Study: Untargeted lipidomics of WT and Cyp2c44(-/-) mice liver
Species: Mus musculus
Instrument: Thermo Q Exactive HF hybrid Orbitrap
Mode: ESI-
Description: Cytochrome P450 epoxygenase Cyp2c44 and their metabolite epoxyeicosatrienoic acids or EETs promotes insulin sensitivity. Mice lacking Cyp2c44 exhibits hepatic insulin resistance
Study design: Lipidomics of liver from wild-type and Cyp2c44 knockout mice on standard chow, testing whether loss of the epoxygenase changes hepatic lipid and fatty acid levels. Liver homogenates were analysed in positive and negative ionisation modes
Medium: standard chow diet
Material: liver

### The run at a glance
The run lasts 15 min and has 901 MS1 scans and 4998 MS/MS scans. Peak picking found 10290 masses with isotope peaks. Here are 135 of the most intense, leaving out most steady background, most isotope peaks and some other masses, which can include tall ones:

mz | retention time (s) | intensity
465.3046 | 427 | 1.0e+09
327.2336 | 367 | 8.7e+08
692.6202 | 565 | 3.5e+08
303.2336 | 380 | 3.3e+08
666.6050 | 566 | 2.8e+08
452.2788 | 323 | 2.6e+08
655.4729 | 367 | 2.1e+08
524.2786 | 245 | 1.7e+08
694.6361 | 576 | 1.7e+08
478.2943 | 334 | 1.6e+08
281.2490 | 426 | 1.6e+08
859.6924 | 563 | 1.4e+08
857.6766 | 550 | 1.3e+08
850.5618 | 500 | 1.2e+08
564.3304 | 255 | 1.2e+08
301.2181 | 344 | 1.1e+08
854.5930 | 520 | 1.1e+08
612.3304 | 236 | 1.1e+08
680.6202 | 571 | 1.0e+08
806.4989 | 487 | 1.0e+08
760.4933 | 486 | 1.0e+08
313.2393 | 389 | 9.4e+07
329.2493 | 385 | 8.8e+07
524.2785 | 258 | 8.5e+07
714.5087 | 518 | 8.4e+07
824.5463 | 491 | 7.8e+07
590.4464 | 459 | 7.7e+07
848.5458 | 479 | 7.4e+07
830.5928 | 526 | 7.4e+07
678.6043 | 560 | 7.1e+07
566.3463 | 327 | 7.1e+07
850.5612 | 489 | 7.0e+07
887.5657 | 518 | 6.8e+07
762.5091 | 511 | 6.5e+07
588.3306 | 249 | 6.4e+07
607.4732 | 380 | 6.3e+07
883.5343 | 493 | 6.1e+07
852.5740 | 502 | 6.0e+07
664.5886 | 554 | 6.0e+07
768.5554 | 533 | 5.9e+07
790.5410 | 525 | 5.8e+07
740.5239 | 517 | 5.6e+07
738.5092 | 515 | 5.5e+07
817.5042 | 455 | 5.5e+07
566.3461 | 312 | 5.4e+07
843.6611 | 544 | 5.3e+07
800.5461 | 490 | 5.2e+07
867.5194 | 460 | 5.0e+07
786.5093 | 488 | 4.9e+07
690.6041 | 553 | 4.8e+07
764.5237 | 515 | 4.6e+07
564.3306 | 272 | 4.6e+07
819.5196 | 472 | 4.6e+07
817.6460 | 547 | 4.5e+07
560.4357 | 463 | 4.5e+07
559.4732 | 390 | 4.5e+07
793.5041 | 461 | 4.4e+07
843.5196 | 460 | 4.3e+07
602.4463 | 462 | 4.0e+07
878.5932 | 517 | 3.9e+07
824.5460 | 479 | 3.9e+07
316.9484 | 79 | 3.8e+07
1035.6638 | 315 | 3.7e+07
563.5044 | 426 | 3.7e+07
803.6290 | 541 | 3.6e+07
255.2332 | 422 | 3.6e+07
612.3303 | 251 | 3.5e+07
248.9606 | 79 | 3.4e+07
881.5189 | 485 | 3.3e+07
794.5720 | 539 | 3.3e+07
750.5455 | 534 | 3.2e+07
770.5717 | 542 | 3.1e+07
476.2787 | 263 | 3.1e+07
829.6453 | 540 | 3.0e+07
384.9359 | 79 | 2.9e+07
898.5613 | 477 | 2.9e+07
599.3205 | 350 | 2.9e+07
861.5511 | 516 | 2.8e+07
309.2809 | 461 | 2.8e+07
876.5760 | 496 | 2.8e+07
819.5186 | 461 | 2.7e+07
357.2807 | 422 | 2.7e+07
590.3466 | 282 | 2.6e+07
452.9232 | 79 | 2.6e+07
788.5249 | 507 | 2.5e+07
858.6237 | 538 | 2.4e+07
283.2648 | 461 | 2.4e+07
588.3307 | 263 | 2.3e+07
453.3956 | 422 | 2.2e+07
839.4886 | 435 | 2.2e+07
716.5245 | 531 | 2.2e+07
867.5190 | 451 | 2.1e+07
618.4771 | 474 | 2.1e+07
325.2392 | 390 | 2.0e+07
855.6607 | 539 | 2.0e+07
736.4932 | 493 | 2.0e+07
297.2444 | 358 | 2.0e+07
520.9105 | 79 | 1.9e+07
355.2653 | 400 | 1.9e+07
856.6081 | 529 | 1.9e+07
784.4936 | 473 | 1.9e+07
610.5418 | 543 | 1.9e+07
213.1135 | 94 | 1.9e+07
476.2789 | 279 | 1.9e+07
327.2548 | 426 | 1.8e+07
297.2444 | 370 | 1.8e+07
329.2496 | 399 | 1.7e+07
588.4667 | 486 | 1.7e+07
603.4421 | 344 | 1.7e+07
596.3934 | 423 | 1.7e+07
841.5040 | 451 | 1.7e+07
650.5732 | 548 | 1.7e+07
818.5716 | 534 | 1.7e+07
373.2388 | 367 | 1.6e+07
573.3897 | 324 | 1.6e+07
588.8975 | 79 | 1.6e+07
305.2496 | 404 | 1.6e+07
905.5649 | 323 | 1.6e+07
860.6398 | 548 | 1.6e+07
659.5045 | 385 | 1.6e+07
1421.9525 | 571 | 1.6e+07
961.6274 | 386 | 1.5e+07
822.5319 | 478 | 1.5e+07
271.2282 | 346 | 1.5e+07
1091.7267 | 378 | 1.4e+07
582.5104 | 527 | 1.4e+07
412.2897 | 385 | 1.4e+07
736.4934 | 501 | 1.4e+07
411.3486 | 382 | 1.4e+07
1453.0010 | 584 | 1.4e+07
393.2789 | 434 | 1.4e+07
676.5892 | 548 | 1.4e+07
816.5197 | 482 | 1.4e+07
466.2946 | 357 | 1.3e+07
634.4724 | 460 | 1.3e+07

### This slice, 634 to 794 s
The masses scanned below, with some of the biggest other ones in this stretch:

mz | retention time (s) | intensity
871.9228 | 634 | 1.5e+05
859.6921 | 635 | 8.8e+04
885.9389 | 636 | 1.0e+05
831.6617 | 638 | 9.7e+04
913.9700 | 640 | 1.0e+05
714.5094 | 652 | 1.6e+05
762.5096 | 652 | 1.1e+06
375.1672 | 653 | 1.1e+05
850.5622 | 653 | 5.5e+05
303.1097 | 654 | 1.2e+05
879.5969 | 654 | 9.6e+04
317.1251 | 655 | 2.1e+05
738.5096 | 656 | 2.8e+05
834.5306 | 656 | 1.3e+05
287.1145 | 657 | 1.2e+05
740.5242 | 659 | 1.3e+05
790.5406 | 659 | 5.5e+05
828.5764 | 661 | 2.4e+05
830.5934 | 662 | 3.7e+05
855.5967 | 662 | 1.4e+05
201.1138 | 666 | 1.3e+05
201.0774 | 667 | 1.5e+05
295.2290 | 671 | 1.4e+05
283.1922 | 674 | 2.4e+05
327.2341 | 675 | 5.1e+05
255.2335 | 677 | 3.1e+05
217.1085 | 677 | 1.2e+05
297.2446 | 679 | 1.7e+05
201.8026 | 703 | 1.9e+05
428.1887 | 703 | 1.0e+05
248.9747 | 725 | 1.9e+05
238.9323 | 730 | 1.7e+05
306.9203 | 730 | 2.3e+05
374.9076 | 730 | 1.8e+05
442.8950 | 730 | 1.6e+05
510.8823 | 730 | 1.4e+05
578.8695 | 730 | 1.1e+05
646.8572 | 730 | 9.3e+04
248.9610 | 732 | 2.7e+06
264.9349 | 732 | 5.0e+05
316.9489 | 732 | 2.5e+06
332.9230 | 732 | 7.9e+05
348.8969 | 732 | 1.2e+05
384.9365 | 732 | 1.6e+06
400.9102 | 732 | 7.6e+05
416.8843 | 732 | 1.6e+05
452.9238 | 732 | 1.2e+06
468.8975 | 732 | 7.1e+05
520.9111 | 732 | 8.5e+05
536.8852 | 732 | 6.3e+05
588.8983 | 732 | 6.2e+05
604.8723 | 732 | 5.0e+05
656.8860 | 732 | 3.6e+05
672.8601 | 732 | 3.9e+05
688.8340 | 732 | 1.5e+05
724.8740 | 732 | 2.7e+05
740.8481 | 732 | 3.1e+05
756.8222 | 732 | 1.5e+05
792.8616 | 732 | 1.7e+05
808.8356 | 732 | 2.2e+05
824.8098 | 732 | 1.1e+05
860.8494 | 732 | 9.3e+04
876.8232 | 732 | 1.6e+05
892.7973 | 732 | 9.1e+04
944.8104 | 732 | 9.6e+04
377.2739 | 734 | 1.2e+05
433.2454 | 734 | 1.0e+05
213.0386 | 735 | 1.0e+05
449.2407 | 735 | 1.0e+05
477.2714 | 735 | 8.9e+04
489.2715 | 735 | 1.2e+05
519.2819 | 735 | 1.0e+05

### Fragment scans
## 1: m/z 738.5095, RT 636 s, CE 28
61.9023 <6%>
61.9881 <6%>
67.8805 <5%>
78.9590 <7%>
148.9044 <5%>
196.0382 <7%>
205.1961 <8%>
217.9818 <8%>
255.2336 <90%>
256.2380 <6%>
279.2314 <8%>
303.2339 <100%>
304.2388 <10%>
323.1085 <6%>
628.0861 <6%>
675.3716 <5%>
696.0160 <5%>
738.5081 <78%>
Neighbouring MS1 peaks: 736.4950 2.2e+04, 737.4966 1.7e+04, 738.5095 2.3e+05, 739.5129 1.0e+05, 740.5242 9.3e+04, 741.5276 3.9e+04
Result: Fragment formulas: 303.2339 C20H31O2-, 255.2336 C16H31O2-, 205.1961 C15H25-, 78.9590 O3P-. PE 16:0_20:4, C41H74NO8P, [M-H]-; phosphatidylethanolamine by its class-specific fragments.

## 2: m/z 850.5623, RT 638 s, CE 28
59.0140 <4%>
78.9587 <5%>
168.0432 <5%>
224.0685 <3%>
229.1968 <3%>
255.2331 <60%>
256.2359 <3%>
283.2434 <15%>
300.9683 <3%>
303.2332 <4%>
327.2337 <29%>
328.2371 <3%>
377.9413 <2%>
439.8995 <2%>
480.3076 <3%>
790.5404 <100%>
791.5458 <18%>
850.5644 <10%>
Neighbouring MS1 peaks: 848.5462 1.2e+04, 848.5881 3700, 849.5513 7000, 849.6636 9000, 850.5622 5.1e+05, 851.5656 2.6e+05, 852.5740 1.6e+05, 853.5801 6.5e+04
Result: [M+HCOO]- of PC 16:0_22:6, C46H80NO8P (rule-based lipid annotation).

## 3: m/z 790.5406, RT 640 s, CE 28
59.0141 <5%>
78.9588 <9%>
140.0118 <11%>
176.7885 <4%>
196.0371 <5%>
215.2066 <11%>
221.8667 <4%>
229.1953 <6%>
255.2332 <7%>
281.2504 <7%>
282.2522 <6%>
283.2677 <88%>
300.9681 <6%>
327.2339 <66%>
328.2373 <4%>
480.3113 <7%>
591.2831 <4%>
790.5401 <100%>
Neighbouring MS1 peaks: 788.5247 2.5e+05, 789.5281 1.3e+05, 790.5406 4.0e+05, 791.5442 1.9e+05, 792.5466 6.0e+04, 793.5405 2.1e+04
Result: Ion formula C45H77NO8P-; adduct and structure open.

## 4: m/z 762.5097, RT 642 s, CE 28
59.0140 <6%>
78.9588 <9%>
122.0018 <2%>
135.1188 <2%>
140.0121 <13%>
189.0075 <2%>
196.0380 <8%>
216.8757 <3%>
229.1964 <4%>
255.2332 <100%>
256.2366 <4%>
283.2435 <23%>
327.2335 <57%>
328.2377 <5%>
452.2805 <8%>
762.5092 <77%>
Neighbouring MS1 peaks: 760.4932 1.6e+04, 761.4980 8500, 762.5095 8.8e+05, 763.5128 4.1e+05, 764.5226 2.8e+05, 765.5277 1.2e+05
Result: The fragments point to phosphatidylethanolamine: PE 16:0_22:6, C43H74NO8P, [M-H]-. Chain lengths come from the fragments; sn-positions and double-bond positions are open.

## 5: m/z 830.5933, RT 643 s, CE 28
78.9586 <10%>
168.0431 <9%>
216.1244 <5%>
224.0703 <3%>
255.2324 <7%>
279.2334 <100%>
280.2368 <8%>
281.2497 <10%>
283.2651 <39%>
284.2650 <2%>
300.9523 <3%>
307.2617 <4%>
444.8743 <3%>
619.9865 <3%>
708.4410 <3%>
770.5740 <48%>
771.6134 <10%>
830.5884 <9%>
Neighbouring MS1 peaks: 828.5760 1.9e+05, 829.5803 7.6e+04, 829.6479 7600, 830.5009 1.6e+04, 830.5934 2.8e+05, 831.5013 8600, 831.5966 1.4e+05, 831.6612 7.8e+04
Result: Fragments: 770.5740 C43H81NO8P-, 279.2334 C18H31O2-. The fragments point to phosphatidylcholine: PC 18:0_18:2, C44H84NO8P, [M+HCOO]-.

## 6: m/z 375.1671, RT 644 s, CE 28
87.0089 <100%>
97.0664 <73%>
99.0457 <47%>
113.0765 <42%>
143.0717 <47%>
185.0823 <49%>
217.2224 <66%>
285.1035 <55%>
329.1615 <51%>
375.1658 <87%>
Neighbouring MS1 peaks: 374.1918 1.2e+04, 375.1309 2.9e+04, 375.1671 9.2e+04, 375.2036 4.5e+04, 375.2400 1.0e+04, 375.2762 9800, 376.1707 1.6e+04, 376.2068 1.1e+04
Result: Ion formula C17H27O9-; adduct and structure open.

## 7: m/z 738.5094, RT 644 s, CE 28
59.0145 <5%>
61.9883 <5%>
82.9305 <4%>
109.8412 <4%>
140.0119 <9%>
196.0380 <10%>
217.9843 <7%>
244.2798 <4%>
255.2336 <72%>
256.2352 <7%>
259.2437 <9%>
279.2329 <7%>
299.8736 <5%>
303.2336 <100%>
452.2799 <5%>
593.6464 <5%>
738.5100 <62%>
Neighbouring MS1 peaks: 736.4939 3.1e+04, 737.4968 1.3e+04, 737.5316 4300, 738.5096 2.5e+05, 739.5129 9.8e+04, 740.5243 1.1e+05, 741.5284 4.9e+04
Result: Assigned product ions: 303.2336 C20H31O2-, 279.2329 C18H31O2-, 259.2437 C19H31-, 255.2336 C16H31O2-, 196.0380 C5H11NO5P-, 140.0119 C2H7NO4P-. Lipid: PE 16:0_20:4 (C41H74NO8P, [M-H]-).

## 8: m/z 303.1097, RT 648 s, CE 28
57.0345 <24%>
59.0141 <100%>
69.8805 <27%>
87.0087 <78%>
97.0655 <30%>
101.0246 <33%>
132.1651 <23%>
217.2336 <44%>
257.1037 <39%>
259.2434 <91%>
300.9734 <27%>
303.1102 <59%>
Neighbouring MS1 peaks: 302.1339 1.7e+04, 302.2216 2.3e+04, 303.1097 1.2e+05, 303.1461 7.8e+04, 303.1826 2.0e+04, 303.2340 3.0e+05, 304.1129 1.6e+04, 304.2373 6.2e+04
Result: Mass differences fit CH2O2 to 257.1037. Best ion formula, uncertain: C13H19O8-. This ion alone may not settle the call. The spectrum may be mixed.

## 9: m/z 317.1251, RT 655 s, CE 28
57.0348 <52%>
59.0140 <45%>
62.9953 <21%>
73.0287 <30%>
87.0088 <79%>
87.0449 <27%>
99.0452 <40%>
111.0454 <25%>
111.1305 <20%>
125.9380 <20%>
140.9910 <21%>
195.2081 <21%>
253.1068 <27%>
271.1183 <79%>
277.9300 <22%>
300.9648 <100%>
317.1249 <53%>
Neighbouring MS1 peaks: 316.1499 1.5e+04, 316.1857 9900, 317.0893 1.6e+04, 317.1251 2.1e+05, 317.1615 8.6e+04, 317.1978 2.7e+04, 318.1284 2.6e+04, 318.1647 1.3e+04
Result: Mass differences fit CH2O2 to 271.1183. Best ion formula, uncertain: C14H21O8-.

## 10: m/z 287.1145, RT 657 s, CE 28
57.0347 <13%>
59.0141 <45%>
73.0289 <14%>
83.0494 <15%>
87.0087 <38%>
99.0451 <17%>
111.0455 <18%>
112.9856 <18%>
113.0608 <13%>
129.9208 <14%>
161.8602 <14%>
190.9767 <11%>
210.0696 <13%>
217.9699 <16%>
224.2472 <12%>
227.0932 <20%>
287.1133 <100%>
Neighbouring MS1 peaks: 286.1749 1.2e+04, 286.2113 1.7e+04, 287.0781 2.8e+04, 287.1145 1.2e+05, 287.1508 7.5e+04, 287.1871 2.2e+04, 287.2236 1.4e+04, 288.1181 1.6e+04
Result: Mass differences fit C2H4O2 to 227.0932. Best ion formula, uncertain: C13H19O7-. The spectrum may be mixed.

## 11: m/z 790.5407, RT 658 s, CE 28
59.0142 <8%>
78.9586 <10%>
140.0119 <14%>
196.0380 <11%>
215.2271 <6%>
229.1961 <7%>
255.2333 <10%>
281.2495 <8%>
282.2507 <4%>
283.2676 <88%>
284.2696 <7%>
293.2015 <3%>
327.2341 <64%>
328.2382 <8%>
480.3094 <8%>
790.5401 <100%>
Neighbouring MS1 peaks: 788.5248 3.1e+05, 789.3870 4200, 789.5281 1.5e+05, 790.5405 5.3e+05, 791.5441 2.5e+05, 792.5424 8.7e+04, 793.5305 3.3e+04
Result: Ion formula C45H77NO8P-; adduct and structure open. Likely class: Glycerophospholipids.

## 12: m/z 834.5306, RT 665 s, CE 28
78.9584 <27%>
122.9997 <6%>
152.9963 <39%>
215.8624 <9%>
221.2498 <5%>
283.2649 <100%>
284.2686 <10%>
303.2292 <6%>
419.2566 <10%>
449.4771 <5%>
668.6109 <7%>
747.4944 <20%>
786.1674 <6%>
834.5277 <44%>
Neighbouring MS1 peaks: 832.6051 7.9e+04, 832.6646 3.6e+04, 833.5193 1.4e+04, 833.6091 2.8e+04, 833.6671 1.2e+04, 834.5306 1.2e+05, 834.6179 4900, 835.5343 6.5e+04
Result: Ion formula C46H77NO10P-; adduct and structure open. Likely class: Glycerophospholipids. This scan alone may not settle the call.

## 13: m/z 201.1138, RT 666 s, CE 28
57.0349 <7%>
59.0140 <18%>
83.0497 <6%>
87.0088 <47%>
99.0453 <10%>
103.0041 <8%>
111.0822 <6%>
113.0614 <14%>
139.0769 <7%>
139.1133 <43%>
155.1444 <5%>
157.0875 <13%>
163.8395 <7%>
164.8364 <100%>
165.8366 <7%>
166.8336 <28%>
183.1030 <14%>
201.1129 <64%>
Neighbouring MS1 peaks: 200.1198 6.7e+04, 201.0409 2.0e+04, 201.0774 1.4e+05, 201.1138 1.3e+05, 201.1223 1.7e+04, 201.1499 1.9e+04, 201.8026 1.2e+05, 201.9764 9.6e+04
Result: Ion formula C10H17O4-; adduct and structure open. The spectrum may be mixed.

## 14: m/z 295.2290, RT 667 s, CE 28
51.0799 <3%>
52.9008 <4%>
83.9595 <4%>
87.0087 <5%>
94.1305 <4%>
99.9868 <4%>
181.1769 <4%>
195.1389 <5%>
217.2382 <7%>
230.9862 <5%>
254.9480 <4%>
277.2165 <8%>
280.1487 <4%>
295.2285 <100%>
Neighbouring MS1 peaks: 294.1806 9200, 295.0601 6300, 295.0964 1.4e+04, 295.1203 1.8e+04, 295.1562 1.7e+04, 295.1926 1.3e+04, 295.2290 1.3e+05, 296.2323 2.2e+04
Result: Best ion formula, uncertain: C18H31O3-.

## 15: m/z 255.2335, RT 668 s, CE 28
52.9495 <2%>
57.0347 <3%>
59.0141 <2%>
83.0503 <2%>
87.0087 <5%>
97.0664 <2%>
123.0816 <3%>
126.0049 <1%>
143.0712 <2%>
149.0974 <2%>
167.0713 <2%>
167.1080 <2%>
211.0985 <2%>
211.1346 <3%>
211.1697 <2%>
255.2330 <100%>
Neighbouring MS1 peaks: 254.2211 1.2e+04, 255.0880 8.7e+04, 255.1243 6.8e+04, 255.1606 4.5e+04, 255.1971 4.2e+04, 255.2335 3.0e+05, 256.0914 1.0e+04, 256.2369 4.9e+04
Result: Ion formula C16H31O2-; adduct and structure open. Possibly formed in the source.

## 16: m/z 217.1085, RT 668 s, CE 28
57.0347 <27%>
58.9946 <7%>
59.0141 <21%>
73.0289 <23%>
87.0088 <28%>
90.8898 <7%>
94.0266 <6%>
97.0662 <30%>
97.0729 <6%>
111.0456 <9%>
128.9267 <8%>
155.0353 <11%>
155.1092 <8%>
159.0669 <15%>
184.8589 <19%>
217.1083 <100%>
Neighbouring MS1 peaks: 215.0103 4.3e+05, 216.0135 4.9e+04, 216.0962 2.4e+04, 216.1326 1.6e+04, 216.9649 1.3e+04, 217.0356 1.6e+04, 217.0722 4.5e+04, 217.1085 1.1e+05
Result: Ion formula C10H17O5-; adduct and structure open.

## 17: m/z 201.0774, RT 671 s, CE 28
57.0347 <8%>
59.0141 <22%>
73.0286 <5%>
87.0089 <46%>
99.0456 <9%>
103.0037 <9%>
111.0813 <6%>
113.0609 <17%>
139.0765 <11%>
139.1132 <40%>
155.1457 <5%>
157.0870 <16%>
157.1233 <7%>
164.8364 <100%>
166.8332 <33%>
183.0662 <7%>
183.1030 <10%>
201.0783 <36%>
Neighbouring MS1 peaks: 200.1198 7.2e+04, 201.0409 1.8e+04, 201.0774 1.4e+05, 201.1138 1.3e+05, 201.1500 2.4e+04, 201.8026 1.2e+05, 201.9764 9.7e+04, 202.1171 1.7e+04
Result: Best ion formula, uncertain: C9H13O5-. This spectrum alone may not be enough to confirm it. The spectrum may be mixed.

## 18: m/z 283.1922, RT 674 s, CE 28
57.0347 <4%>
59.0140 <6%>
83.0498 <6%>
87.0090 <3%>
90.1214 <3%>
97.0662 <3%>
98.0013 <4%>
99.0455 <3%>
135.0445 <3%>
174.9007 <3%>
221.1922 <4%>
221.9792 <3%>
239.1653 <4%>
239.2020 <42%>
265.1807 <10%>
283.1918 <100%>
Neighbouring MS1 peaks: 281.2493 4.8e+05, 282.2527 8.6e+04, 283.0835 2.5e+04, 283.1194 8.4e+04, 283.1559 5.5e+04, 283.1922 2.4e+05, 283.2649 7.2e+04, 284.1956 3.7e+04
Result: Mass differences fit CO2 to 239.2020. C16H27O4-; most likely C16H28O4 as [M-H]-. No structure assigned. The spectrum may be mixed.

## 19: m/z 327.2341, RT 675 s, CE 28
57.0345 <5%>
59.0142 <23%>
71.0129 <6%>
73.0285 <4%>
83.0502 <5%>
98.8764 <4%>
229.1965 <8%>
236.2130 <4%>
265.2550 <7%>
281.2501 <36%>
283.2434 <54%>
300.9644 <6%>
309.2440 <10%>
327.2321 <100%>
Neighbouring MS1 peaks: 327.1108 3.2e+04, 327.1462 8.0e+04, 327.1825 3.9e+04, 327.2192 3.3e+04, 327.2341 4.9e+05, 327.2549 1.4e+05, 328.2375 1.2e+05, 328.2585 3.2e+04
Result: Ion formula C22H31O2-; adduct and structure open. Likely class: Fatty Acyls. Possibly formed in the source.

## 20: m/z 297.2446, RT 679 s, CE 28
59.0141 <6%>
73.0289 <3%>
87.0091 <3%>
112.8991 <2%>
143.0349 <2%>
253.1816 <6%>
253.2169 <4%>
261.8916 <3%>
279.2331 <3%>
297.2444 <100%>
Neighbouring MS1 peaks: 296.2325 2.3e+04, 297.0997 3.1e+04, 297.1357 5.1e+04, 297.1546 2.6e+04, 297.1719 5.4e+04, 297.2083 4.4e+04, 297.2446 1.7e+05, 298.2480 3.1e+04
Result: Mass differences fit H2O to 279.2331. Assigned product ions: 279.2331 C18H31O2-, 253.2169 C16H29O2-, 253.1816 C15H25O3-, 87.0091 C3H3O3-, 73.0289 C3H5O2-, 59.0141 C2H3O2-. Best ion formula, uncertain: C18H33O3-. The spectrum may be mixed.

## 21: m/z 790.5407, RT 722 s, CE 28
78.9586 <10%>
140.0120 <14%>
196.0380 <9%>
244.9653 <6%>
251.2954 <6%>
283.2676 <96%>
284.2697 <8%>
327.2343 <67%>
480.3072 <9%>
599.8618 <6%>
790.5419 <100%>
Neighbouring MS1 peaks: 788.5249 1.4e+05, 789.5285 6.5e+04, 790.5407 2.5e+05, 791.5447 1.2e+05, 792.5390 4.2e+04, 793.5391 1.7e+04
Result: Assigned product ions: 327.2343 C22H31O2-, 196.0380 C5H11NO5P-, 140.0120 C2H7NO4P-, 78.9586 O3P-. Ion formula C45H77NO8P-; adduct and structure open.

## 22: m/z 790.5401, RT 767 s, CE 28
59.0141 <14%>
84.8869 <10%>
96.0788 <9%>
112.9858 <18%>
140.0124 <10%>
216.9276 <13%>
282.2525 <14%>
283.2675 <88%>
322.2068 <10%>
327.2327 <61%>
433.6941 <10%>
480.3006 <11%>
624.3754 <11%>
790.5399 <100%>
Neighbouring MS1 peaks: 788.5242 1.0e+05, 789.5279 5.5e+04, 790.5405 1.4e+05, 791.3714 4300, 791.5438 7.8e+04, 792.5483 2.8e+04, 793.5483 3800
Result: Fragments: 327.2327 C22H31O2-, 140.0124 C2H7NO4P-, 59.0141 C2H3O2-. Ion formula C45H77NO8P-; adduct and structure open.

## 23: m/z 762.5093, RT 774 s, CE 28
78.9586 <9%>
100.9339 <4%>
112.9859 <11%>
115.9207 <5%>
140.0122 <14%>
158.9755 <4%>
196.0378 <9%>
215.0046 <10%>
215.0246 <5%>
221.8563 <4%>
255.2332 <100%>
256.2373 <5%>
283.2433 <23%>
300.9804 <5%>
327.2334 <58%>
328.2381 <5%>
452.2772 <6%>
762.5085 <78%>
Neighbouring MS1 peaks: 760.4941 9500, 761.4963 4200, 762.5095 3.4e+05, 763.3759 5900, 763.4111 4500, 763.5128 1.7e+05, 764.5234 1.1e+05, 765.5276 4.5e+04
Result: Fragments are those of a phosphatidylethanolamine. Mass fits PE 16:0_22:6, C43H74NO8P, as [M-H]-.

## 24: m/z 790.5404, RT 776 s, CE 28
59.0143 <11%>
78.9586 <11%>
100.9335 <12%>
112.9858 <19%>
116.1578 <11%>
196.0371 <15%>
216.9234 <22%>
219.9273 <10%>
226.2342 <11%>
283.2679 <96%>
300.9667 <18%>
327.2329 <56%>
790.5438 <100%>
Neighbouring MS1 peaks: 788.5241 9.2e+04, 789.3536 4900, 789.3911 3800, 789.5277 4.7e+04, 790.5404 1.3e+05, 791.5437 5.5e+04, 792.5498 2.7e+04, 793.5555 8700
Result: Best ion formula, uncertain: C45H77NO8P-. Some main peaks are unassigned, so the spectrum may be mixed.

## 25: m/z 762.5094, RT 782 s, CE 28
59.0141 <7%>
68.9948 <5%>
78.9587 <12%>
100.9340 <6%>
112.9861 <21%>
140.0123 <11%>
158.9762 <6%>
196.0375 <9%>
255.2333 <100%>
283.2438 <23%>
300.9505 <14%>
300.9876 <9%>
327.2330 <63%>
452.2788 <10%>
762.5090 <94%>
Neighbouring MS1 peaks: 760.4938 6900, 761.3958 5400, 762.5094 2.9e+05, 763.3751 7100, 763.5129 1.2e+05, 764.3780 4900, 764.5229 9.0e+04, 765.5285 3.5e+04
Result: The fragments point to phosphatidylethanolamine: PE 16:0_22:6, C43H74NO8P, [M-H]-.

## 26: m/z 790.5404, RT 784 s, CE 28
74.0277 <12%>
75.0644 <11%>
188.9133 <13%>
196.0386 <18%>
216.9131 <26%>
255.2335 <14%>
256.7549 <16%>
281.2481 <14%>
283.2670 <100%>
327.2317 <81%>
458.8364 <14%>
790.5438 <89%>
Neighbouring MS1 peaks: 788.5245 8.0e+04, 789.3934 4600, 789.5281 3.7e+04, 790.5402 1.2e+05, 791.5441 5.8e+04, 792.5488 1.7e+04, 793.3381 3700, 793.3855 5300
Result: Assigned product ions: 327.2317 C15H36O5P-, 281.2481 C18H33O2-, 255.2335 C16H31O2-, 196.0386 C5H11NO5P-. Ion formula C45H77NO8P-; adduct and structure open.

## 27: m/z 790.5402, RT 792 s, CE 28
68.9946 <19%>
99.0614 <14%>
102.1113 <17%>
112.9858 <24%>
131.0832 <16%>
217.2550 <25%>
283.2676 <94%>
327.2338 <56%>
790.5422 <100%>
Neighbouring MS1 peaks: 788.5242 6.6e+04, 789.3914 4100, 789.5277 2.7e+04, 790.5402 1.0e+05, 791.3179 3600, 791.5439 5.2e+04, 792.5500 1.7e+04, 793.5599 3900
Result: Best ion formula, uncertain: C45H77NO8P-. Some main peaks are unassigned, so the spectrum may be mixed.

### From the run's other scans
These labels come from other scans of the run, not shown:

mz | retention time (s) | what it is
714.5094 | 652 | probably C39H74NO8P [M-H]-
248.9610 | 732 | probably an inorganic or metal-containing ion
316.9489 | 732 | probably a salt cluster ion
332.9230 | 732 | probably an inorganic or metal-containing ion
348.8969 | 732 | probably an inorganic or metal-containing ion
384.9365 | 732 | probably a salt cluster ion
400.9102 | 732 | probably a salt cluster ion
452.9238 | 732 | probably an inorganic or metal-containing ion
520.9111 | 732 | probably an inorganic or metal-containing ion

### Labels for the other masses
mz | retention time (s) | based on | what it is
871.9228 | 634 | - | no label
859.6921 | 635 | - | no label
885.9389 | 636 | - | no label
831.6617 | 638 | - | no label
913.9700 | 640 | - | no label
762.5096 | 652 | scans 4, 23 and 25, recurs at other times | PE 16:0_22:6, C43H74NO8P [M-H]- (perhaps background, or a peak's tail)
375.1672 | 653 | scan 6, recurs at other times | C17H27O9- (perhaps background, or a peak's tail)
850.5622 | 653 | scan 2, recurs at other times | PC 16:0_22:6, C46H80NO8P [M+HCOO]- (perhaps background, or a peak's tail)
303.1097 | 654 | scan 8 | tentatively C13H19O8- (the spectrum may be mixed)
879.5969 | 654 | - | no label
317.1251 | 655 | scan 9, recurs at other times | tentatively C14H21O8- (perhaps background, or a peak's tail)
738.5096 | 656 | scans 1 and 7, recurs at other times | PE 16:0_20:4, C41H74NO8P [M-H]- (perhaps background, or a peak's tail)
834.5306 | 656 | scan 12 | probably C46H77NO10P-
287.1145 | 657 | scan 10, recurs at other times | tentatively C13H19O7- (the spectrum may be mixed) (perhaps background, or a peak's tail)
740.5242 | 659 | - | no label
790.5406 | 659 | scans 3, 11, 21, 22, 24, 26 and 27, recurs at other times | probably C45H77NO8P- (perhaps background, or a peak's tail)
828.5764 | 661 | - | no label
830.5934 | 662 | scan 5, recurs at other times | PC 18:0_18:2, C44H84NO8P [M+HCOO]- (perhaps background, or a peak's tail)
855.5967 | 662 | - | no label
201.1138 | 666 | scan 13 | C10H17O4- (the spectrum may be mixed)
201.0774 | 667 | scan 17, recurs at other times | tentatively C9H13O5- (the spectrum may be mixed) (perhaps background, or a peak's tail)
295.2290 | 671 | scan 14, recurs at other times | tentatively C18H31O3- (perhaps background, or a peak's tail)
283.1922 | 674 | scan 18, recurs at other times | probably C16H28O4 [M-H]- (the spectrum may be mixed) (perhaps background, or a peak's tail)
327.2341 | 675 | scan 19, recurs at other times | C22H31O2- (perhaps background, or a peak's tail)
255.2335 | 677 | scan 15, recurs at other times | probably C16H31O2- (perhaps background, or a peak's tail)
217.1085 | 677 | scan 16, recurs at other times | C10H17O5- (perhaps background, or a peak's tail)
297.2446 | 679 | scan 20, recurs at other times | tentatively C18H33O3- (the spectrum may be mixed) (perhaps background, or a peak's tail)
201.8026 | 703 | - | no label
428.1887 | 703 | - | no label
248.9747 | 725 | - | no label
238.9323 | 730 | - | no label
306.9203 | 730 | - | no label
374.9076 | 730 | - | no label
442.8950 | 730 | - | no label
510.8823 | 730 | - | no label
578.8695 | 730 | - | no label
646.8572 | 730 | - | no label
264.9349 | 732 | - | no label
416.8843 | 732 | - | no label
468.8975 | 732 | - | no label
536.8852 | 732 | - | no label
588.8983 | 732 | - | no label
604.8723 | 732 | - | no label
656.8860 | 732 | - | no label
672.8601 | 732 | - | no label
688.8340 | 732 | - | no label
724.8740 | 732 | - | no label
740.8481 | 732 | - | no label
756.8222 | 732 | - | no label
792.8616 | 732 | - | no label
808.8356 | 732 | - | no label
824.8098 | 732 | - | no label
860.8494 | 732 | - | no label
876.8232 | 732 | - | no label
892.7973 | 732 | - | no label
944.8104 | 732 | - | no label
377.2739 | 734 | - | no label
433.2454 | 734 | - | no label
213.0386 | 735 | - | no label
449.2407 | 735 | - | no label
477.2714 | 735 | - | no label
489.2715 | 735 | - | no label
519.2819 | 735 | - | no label